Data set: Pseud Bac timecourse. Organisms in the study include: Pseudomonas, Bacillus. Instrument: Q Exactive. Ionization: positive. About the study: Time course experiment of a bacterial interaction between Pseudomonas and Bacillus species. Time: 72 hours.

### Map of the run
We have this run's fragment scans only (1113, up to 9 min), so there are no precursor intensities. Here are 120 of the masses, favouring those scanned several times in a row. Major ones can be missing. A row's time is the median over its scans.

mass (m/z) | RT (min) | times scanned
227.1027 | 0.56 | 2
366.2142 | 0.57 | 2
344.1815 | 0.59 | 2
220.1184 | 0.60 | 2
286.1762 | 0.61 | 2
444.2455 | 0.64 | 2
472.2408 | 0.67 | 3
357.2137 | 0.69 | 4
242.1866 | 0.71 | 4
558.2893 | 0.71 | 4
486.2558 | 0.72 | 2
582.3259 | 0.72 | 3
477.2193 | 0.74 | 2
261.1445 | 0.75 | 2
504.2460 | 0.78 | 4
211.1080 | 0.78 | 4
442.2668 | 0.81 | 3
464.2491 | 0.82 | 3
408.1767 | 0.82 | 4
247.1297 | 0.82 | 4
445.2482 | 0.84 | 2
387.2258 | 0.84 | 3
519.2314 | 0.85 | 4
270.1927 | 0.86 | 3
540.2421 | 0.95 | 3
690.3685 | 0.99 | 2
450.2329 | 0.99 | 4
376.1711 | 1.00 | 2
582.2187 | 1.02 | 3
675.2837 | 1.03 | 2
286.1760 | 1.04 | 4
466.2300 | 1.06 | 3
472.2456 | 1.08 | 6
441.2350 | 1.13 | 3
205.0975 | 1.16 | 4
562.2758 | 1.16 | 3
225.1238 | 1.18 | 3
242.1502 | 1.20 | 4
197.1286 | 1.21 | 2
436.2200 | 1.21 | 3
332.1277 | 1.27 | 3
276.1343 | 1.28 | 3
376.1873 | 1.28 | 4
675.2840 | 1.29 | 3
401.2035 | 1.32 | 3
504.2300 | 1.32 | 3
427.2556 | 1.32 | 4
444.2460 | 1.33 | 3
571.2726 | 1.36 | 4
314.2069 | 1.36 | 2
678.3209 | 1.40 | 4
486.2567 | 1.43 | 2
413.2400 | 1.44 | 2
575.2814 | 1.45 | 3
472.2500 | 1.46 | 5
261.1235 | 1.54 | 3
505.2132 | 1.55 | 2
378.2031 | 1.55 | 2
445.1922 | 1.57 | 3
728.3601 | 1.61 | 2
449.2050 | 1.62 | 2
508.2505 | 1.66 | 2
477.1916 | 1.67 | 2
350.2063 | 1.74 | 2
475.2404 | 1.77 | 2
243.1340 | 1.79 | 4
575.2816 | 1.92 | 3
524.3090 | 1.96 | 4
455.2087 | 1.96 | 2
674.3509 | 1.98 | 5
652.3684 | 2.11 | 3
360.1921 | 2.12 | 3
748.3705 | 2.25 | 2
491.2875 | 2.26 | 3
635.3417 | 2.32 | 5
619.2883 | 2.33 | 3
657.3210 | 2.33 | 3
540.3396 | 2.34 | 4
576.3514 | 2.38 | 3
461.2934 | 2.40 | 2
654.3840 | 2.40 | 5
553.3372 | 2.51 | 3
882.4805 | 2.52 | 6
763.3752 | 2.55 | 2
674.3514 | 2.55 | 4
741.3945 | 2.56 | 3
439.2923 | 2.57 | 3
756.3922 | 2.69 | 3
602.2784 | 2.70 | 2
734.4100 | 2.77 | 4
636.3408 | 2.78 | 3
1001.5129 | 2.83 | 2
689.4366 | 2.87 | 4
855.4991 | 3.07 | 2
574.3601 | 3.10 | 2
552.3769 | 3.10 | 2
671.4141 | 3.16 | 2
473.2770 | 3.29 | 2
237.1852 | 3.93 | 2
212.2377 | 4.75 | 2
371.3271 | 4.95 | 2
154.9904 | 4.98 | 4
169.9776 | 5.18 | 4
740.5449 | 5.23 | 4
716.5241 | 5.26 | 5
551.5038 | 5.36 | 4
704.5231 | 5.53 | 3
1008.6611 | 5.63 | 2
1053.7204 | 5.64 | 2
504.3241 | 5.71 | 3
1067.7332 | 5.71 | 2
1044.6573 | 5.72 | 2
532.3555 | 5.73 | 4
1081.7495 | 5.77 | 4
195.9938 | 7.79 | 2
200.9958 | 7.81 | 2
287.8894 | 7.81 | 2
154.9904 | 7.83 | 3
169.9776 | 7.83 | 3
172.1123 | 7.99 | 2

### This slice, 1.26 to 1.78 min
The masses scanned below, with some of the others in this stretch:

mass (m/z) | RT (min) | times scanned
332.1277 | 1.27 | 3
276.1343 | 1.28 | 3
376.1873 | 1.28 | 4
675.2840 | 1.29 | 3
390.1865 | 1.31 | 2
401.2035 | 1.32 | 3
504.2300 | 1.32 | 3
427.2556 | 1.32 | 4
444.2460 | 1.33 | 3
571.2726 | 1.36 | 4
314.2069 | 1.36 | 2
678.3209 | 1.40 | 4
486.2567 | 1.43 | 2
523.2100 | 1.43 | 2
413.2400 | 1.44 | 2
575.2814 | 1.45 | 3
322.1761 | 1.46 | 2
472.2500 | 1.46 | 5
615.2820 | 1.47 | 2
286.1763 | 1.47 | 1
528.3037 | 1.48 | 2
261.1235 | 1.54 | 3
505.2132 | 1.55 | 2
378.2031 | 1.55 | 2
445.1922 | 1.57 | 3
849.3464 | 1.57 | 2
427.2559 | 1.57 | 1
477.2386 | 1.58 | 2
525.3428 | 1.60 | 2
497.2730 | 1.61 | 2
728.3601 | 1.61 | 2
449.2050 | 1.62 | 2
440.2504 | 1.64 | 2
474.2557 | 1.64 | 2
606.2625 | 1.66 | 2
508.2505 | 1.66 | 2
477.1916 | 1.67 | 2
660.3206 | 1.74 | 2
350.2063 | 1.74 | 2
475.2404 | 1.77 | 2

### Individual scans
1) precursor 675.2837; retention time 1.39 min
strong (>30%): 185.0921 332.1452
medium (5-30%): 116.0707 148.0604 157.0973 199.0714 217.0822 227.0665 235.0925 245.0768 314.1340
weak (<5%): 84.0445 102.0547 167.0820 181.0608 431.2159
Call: C27H43N6O14+; most likely C27H42N6O14 as [M+H]+. No structure assigned. Class: Polypeptides.
Peak formulas, by exact mass: 116.0707 = C5H10NO2+; 148.0604 = C5H10NO4+; 157.0973 = C7H13N2O2+; 181.0608 = C8H9N2O3+; 185.0921 = C8H13N2O3+; 199.0714 = C8H11N2O4+; 217.0822 = C8H13N2O5+; 227.0665 = C9H11N2O5+; 235.0925 = C8H15N2O6+; 245.0768 = C9H13N2O6+; 314.1340 = C13H20N3O6+

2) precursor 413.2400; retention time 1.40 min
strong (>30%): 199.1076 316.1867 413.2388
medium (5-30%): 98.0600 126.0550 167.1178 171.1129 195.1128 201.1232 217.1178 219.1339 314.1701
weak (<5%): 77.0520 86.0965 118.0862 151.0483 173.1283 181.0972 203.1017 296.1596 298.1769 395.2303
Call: C19H33N4O6+; most likely C19H32N4O6 as [M+H]+. No structure assigned. Class: Polypeptides.
Chance of each structure for C19H32N4O6 [M+H]+: 0.22 CC(C)C(NC(=O)C(NC(=O)C1CCCN1C(=O)C1CCCN1)C(C)O)C(=O)O (in silico); 0.78 none of these
Peak formulas, by exact mass: 98.0600 = C5H8NO+; 118.0862 = C5H12NO2+; 126.0550 = C6H8NO2+; 167.1178 = C9H15N2O+; 171.1129 = C8H15N2O2+; 173.1283 = C8H17N2O2+; 181.0972 = C9H13N2O2+; 195.1128 = C10H15N2O2+; 199.1076 = C9H15N2O3+; 201.1232 = C9H17N2O3+; 217.1178 = C9H17N2O4+; 219.1339 = C9H19N2O4+; 296.1596 = C14H22N3O4+; 298.1769 = C14H24N3O4+; 314.1701 = C14H24N3O5+ (C5H9NO lost); 316.1867 = C14H26N3O5+ (C5H7NO lost); 395.2303 = C19H31N4O5+ (H2O lost); 413.2388 = C19H33N4O6+ (precursor)

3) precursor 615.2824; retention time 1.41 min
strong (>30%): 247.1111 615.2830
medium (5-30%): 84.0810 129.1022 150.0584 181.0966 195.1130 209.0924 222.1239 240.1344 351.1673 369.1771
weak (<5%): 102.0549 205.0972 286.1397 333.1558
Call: C26H43N6O9S+; most likely C26H42N6O9S as [M+H]+. No structure assigned. Class: Polypeptides.
Chance of each structure for C26H42N6O9S [M+H]+: 0.23 CSCCC(NC(=O)C1CCCN1C(=O)C(CCC(=O)O)NC(=O)C(CCCCN)NC(=O)C1CCC(=O)N1)C(=O)O (in silico); 0.77 none of these
Peak formulas, by exact mass: 84.0810 = C5H10N+; 129.1022 = C6H13N2O+; 150.0584 = C5H12NO2S+; 181.0966 = C9H13N2O2+; 195.1130 = C10H15N2O2+; 209.0924 = C10H13N2O3+; 222.1239 = C11H16N3O2+; 240.1344 = C11H18N3O3+; 351.1673 = C16H23N4O5+; 369.1771 = C16H25N4O6+; 615.2830 = C26H43N6O9S+ (precursor)

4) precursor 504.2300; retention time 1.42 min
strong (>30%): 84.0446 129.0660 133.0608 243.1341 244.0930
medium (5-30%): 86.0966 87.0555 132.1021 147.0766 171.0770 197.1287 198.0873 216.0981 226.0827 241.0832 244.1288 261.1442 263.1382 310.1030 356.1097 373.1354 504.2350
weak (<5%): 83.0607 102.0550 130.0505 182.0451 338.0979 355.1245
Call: C20H34N5O10+; most likely C20H33N5O10 as [M+H]+. No structure assigned.
Peak formulas, by exact mass: 83.0607 = C4H7N2+; 84.0446 = C4H6NO+; 86.0966 = C5H12N+; 87.0555 = C3H7N2O+; 102.0550 = C4H8NO2+; 129.0660 = C5H9N2O2+; 130.0505 = C5H8NO3+; 132.1021 = C6H14NO2+; 133.0608 = C4H9N2O3+; 147.0766 = C5H11N2O3+; 171.0770 = C7H11N2O3+; 182.0451 = C8H8NO4+; 197.1287 = C10H17N2O2+; 198.0873 = C8H12N3O3+; 216.0981 = C8H14N3O4+; 226.0827 = C9H12N3O4+; 241.0832 = C10H13N2O5+; 243.1341 = C11H19N2O4+; 244.0930 = C9H14N3O5+; 244.1288 = C10H18N3O4+; 261.1442 = C11H21N2O5+; 310.1030 = C13H16N3O6+; 355.1245 = C14H19N4O7+; 356.1097 = C14H18N3O8+; 373.1354 = C14H21N4O8+; 504.2350 = C20H34N5O10+ (precursor)

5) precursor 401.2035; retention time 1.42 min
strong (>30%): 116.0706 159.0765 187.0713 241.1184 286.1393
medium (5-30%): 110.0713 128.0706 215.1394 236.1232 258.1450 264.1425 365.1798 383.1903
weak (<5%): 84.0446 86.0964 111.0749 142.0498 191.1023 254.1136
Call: C17H29N4O7+; most likely C17H28N4O7 as [M+H]+. No structure assigned. Class: Carboxylic acids and derivatives.
Peak formulas, by exact mass: 110.0713 = C5H8N3+; 116.0706 = C5H10NO2+; 128.0706 = C6H10NO2+; 159.0765 = C6H11N2O3+; 187.0713 = C7H11N2O4+; 215.1394 = C10H19N2O3+; 236.1232 = C8H18N3O5+; 241.1184 = C11H17N2O4+; 258.1450 = C11H20N3O4+; 286.1393 = C12H20N3O5+

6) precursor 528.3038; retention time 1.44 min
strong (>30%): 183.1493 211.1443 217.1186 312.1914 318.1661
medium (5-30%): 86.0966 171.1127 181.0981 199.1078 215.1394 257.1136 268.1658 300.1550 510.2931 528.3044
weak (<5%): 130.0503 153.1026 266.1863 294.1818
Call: C24H42N5O8+; most likely C24H41N5O8 as [M+H]+. No structure assigned.
Chance of each structure for C24H41N5O8 [M+H]+: 0.13 CC(C)CC(NC(=O)C1CCCN1)C(=O)NC(C(=O)N1CCCC1C(=O)NC(C(=O)O)C(C)O)C(C)O (in silico); 0.05 CCC(C)C(NC(=O)C1CCCN1)C(=O)NC(C(=O)N1CCCC1C(=O)NC(C(=O)O)C(C)O)C(C)O (in silico); 0.82 none of these
Peak formulas, by exact mass: 86.0966 = C5H12N+; 171.1127 = C8H15N2O2+; 181.0981 = C9H13N2O2+; 183.1493 = C10H19N2O+; 199.1078 = C9H15N2O3+; 211.1443 = C11H19N2O2+; 215.1394 = C10H19N2O3+; 217.1186 = C9H17N2O4+; 257.1136 = C11H17N2O5+; 268.1658 = C13H22N3O3+; 300.1550 = C13H22N3O5+; 312.1914 = C15H26N3O4+; 318.1661 = C13H24N3O6+; 510.2931 = C24H40N5O7+ (H2O lost); 528.3044 = C24H42N5O8+ (precursor)

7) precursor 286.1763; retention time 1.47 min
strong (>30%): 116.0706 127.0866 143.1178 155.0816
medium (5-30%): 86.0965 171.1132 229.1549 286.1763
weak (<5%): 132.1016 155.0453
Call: C13H24N3O4+; most likely C13H23N3O4 as [M+H]+. No structure assigned. Class: Carboxylic acids and derivatives.
Chance of each structure for C13H23N3O4 [M+H]+: 0.15 Gly-Leu-Pro, CC(C)CC(NC(=O)CN)C(=O)N1CCCC1C(=O)O; 0.05 Gly-Ile-Pro, CCC(C)C(NC(=O)CN)C(=O)N1CCCC1C(=O)O; 0.80 none of these
Peak formulas, by exact mass: 86.0965 = C5H12N+; 116.0706 = C5H10NO2+; 127.0866 = C6H11N2O+; 132.1016 = C6H14NO2+; 143.1178 = C7H15N2O+; 155.0453 = C6H7N2O3+; 155.0816 = C7H11N2O2+; 171.1132 = C8H15N2O2+; 229.1549 = C11H21N2O3+ (C2H3NO lost); 286.1763 = C13H24N3O4+ (precursor)

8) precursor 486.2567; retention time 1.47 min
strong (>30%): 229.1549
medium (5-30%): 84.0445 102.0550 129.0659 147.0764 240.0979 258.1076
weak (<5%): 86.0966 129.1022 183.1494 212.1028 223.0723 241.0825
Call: The ion is C21H36N5O8+.
Peak formulas, by exact mass: 84.0445 = C4H6NO+; 102.0550 = C4H8NO2+; 129.0659 = C5H9N2O2+; 147.0764 = C5H11N2O3+; 229.1549 = C11H21N2O3+; 240.0979 = C10H14N3O4+; 241.0825 = C10H13N2O5+; 258.1076 = C10H16N3O5+

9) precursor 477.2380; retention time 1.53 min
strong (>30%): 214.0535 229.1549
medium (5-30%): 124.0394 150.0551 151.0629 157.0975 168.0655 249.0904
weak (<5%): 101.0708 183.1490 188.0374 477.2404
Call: The ion is C20H37N4O7S+. Class: Polypeptides.
Peak formulas, by exact mass: 124.0394 = C6H6NO2+; 150.0551 = C8H8NO2+; 151.0629 = C8H9NO2+•; 157.0975 = C7H13N2O2+; 168.0655 = C8H10NO3+; 214.0535 = C9H12NO3S+; 229.1549 = C11H21N2O3+; 477.2404 = C20H37N4O7S+ (precursor)

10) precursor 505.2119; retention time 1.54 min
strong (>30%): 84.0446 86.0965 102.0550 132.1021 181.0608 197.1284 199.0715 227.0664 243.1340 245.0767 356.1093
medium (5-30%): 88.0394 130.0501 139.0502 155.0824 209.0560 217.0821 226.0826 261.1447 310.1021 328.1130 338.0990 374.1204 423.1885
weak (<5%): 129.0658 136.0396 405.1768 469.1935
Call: C20H33N4O11+; most likely C20H32N4O11 as [M+H]+. No structure assigned. Class: Polypeptides.
Peak formulas, by exact mass: 84.0446 = C4H6NO+; 86.0965 = C5H12N+; 88.0394 = C3H6NO2+; 102.0550 = C4H8NO2+; 129.0658 = C5H9N2O2+; 130.0501 = C5H8NO3+; 132.1021 = C6H14NO2+; 136.0396 = C7H6NO2+; 139.0502 = C6H7N2O2+; 155.0824 = C7H11N2O2+; 181.0608 = C8H9N2O3+; 197.1284 = C10H17N2O2+; 199.0715 = C8H11N2O4+; 209.0560 = C9H9N2O4+; 217.0821 = C8H13N2O5+; 226.0826 = C9H12N3O4+; 227.0664 = C9H11N2O5+; 243.1340 = C11H19N2O4+; 245.0767 = C9H13N2O6+; 261.1447 = C11H21N2O5+; 328.1130 = C13H18N3O7+; 338.0990 = C16H18O8+•; 356.1093 = C14H18N3O8+; 374.1204 = C14H20N3O9+

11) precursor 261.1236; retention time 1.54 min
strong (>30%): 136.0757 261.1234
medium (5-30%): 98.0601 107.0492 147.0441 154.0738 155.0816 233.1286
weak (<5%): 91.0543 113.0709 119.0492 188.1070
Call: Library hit: cyclo(tyrosyl-prolyl); C14H16N2O3; [M+H]+; O=C1C(Cc2ccc(O)cc2)N=C(O)C2CCCN12. Compound class: Organic acids and derivatives > Carboxylic acids and derivatives.
Peak formulas, by exact mass: 98.0601 = C5H8NO+; 107.0492 = C7H7O+ hydroxybenzyl; 113.0709 = C5H9N2O+; 119.0492 = C8H7O+; 136.0757 = C8H10NO+ tyrosine immonium; 147.0441 = C9H7O2+; 155.0816 = C7H11N2O2+; 188.1070 = C12H14NO+ (C2H3NO2 lost); 233.1286 = C13H17N2O2+ (CO lost); 261.1234 = C14H17N2O3+ (precursor)

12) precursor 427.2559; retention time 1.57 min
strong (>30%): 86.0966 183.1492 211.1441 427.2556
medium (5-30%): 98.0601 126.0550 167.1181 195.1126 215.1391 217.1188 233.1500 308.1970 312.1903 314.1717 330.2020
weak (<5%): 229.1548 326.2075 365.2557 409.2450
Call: The ion is C20H35N4O6+. Class: Polypeptides. May be an in-source fragment.
Peak formulas, by exact mass: 86.0966 = C5H12N+; 98.0601 = C5H8NO+; 126.0550 = C6H8NO2+; 167.1181 = C9H15N2O+; 183.1492 = C10H19N2O+; 195.1126 = C10H15N2O2+; 211.1441 = C11H19N2O2+; 215.1391 = C10H19N2O3+; 217.1188 = C9H17N2O4+; 233.1500 = C10H21N2O4+; 308.1970 = C16H26N3O3+; 314.1717 = C14H24N3O5+; 326.2075 = C16H28N3O4+; 330.2020 = C15H28N3O5+ (C5H7NO lost); 409.2450 = C20H33N4O5+ (H2O lost); 427.2556 = C20H35N4O6+ (precursor)

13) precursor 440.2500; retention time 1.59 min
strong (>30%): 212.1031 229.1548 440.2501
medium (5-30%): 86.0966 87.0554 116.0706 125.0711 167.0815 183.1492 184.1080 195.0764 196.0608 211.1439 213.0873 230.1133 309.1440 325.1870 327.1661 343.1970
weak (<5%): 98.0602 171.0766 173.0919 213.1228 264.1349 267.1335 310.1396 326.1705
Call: C20H34N5O6+; most likely C20H33N5O6 as [M+H]+. No structure assigned.
Chance of each structure for C20H33N5O6 [M+H]+: 0.06 CC(C)CC(N)C(=O)N1CCCC1C(=O)NC(CC(N)=O)C(=O)N1CCCC1C(=O)O (in silico); 0.04 CCC(C)C(N)C(=O)N1CCCC1C(=O)NC(CC(N)=O)C(=O)N1CCCC1C(=O)O (in silico); 0.90 none of these
Peak formulas, by exact mass: 86.0966 = C5H12N+; 87.0554 = C3H7N2O+; 116.0706 = C5H10NO2+; 125.0711 = C6H9N2O+; 167.0815 = C8H11N2O2+; 183.1492 = C10H19N2O+; 184.1080 = C8H14N3O2+; 195.0764 = C9H11N2O3+; 196.0608 = C9H10NO4+; 211.1439 = C11H19N2O2+; 212.1031 = C9H14N3O3+; 213.0873 = C9H13N2O4+; 213.1228 = C10H17N2O3+; 229.1548 = C11H21N2O3+; 230.1133 = C9H16N3O4+; 264.1349 = C13H18N3O3+; 267.1335 = C13H19N2O4+; 309.1440 = C15H21N2O5+; 310.1396 = C14H20N3O5+; 325.1870 = C15H25N4O4+; 327.1661 = C14H23N4O5+; 343.1970 = C15H27N4O5+ (C5H7NO lost); 440.2501 = C20H34N5O6+ (precursor)

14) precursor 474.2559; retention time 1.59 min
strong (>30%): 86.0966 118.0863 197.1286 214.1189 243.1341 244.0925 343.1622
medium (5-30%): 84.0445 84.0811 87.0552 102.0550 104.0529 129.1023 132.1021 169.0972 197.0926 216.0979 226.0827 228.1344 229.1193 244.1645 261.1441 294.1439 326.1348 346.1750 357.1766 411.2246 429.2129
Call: C20H36N5O8+; most likely C20H35N5O8 as [M+H]+. No structure assigned.
Chance of each structure for C20H35N5O8 [M+H]+: 0.10 CC(C)CC(NC(=O)C(CCC(=O)O)NC(=O)C(CC(N)=O)NC(=O)C(N)C(C)C)C(=O)O (in silico); 0.05 CCC(C)C(NC(=O)C(CCC(=O)O)NC(=O)C(CC(N)=O)NC(=O)C(N)C(C)C)C(=O)O (in silico); 0.85 none of these
Peak formulas, by exact mass: 84.0445 = C4H6NO+; 84.0811 = C5H10N+; 86.0966 = C5H12N+; 87.0552 = C3H7N2O+; 102.0550 = C4H8NO2+; 118.0863 = C5H12NO2+; 129.1023 = C6H13N2O+; 132.1021 = C6H14NO2+; 169.0972 = C8H13N2O2+; 197.0926 = C9H13N2O3+; 197.1286 = C10H17N2O2+; 214.1189 = C9H16N3O3+; 216.0979 = C8H14N3O4+; 226.0827 = C9H12N3O4+; 228.1344 = C10H18N3O3+; 229.1193 = C10H17N2O4+; 243.1341 = C11H19N2O4+; 244.0925 = C9H14N3O5+; 261.1441 = C11H21N2O5+; 294.1439 = C14H20N3O4+; 326.1348 = C14H20N3O6+; 343.1622 = C14H23N4O6+; 346.1750 = C18H24N3O4+; 357.1766 = C15H25N4O6+; 411.2246 = C19H31N4O6+ (CH5NO2 lost); 429.2129 = C19H31N3O8+•

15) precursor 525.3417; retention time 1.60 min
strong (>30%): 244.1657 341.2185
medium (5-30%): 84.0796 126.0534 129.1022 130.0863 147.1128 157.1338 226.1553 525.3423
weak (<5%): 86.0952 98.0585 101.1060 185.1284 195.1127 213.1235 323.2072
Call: C25H45N6O6+; most likely C25H44N6O6 as [M+H]+. No structure assigned. Class: Polypeptides.
Chance of each structure for C25H44N6O6 [M+H]+: 0.15 CCC(C)C(NC(=O)C(C)N)C(=O)N1CCCC1C(=O)N1CCCC1C(=O)NC(CCCCN)C(=O)O (in silico); 0.09 CC(C)CC(NC(=O)C(C)N)C(=O)N1CCCC1C(=O)N1CCCC1C(=O)NC(CCCCN)C(=O)O (in silico); 0.76 none of these
Peak formulas, by exact mass: 129.1022 = C6H13N2O+; 130.0863 = C6H12NO2+; 147.1128 = C6H15N2O2+; 157.1338 = C8H17N2O+; 195.1127 = C10H15N2O2+; 226.1553 = C11H20N3O2+; 244.1657 = C11H22N3O3+; 323.2072 = C16H27N4O3+; 341.2185 = C16H29N4O4+; 525.3423 = C25H45N6O6+ (precursor)

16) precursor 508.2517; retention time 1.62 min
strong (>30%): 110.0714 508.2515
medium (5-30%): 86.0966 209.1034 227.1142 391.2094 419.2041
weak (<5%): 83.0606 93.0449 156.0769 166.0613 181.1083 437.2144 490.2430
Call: C22H34N7O7+; most likely C22H33N7O7 as [M+H]+. No structure assigned. Class: Polypeptides.
Chance of each structure for C22H33N7O7 [M+H]+: 0.21 CCC(C)C(NC(=O)CNC(=O)C1CCC(=O)N1)C(=O)NC(Cc1cnc[nH]1)C(=O)NC(C)C(=O)O (in silico); 0.79 none of these
Peak formulas, by exact mass: 86.0966 = C5H12N+; 110.0714 = C5H8N3+; 209.1034 = C9H13N4O2+; 227.1142 = C9H15N4O3+; 391.2094 = C18H27N6O4+; 419.2041 = C19H27N6O5+ (C3H7NO2 lost); 508.2515 = C22H34N7O7+ (precursor)

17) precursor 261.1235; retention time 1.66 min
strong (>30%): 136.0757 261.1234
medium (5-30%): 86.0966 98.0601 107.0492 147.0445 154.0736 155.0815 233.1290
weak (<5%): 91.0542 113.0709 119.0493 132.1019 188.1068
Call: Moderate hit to cyclo(tyrosyl-prolyl), c1(O)ccc(CC2N=C(O)C3CCCN3C2=O)cc1; C14H16N2O3 as [M+H]+. The formula is firmer than the structure.
Peak formulas, by exact mass: 98.0601 = C5H8NO+; 107.0492 = C7H7O+; 113.0709 = C5H9N2O+; 119.0493 = C8H7O+; 136.0757 = C8H10NO+; 147.0445 = C9H7O2+; 155.0815 = C7H11N2O2+; 188.1068 = C12H14NO+ (C2H3NO2 lost); 233.1290 = C13H17N2O2+ (CO lost); 261.1234 = C14H17N2O3+ (precursor)

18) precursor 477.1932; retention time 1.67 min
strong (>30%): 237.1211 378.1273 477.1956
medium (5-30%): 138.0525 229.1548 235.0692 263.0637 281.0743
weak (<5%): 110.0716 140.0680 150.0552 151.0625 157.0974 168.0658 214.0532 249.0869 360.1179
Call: The ion is C20H30N4NaO8+. Class: Polypeptides. May be an in-source fragment.
Peak formulas, by exact mass: 138.0525 = C5H9NNaO2+; 140.0680 = C5H11NNaO2+; 150.0552 = C8H8NO2+; 229.1548 = C11H21N2O3+; 235.0692 = C9H12N2NaO4+; 237.1211 = C10H18N2NaO3+; 249.0869 = C12H13N2O4+; 378.1273 = C15H21N3NaO7+ (C5H9NO lost); 477.1956 = C20H30N4NaO8+ (precursor)

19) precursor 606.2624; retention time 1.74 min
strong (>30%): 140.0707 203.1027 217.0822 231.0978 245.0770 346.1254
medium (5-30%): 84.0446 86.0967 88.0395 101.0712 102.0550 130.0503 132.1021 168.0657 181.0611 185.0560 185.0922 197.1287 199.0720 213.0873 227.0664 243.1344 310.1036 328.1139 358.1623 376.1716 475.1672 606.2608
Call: C24H40N5O13+; most likely C24H39N5O13 as [M+H]+. No structure assigned. Class: Carboxylic acids and derivatives.
Peak formulas, by exact mass: 84.0446 = C4H6NO+; 86.0967 = C5H12N+; 88.0395 = C3H6NO2+; 101.0712 = C4H9N2O+; 102.0550 = C4H8NO2+; 130.0503 = C5H8NO3+; 132.1021 = C6H14NO2+; 140.0707 = C7H10NO2+; 168.0657 = C8H10NO3+; 181.0611 = C8H9N2O3+; 185.0560 = C7H9N2O4+; 185.0922 = C8H13N2O3+; 197.1287 = C10H17N2O2+; 199.0720 = C8H11N2O4+; 203.1027 = C8H15N2O4+; 213.0873 = C9H13N2O4+; 217.0822 = C8H13N2O5+; 227.0664 = C9H11N2O5+; 231.0978 = C9H15N2O5+; 243.1344 = C11H19N2O4+; 245.0770 = C9H13N2O6+; 310.1036 = C13H16N3O6+; 328.1139 = C13H18N3O7+; 346.1254 = C13H20N3O8+; 358.1623 = C15H24N3O7+; 376.1716 = C15H26N3O8+; 475.1672 = C18H27N4O11+; 606.2608 = C24H40N5O13+ (precursor)

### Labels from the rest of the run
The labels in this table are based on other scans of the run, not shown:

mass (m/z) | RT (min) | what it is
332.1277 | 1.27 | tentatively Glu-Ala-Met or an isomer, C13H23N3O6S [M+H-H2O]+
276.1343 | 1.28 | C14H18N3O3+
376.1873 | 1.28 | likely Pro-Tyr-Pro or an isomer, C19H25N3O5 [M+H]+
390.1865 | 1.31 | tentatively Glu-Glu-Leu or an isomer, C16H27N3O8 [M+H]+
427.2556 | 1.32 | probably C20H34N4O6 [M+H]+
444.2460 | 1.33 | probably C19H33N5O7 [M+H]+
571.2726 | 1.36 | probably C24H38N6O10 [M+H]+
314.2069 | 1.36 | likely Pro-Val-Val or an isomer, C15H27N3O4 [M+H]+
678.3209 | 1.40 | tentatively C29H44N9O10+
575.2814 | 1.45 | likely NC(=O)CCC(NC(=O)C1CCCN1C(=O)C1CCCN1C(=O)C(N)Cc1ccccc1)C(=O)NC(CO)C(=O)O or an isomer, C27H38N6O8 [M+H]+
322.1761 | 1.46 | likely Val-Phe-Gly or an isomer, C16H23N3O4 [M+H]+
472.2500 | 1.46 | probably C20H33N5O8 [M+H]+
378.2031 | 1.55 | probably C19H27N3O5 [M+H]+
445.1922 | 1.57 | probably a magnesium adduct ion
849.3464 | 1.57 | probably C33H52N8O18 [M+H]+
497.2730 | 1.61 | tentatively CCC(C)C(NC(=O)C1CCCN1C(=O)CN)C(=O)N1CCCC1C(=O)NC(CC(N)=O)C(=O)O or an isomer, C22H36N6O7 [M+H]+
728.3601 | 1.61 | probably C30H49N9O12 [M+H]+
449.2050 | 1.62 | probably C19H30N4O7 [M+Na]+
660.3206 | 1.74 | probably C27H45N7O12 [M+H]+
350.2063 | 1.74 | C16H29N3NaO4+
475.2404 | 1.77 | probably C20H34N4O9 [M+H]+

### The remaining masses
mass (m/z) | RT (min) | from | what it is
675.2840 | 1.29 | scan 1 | probably C27H42N6O14 [M+H]+
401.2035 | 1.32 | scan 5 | probably C17H28N4O7 [M+H]+
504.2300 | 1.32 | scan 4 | probably C20H33N5O10 [M+H]+
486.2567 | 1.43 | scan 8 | C21H36N5O8+
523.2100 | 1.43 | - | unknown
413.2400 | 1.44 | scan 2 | probably C19H32N4O6 [M+H]+
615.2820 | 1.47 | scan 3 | probably C26H42N6O9S [M+H]+
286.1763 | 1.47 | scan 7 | probably C13H23N3O4 [M+H]+
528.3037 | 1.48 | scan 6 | probably C24H41N5O8 [M+H]+
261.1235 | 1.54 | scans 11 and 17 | putatively cyclo(tyrosyl-prolyl), C14H16N2O3 [M+H]+
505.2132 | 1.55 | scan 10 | probably C20H32N4O11 [M+H]+
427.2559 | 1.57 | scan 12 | C20H35N4O6+
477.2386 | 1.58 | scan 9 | C20H37N4O7S+
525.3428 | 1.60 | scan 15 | probably C25H44N6O6 [M+H]+
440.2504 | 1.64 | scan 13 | probably C20H33N5O6 [M+H]+
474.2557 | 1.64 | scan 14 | probably C20H35N5O8 [M+H]+
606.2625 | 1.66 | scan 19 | probably C24H39N5O13 [M+H]+
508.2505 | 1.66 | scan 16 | probably C22H33N7O7 [M+H]+
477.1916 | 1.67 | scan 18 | C20H30N4NaO8+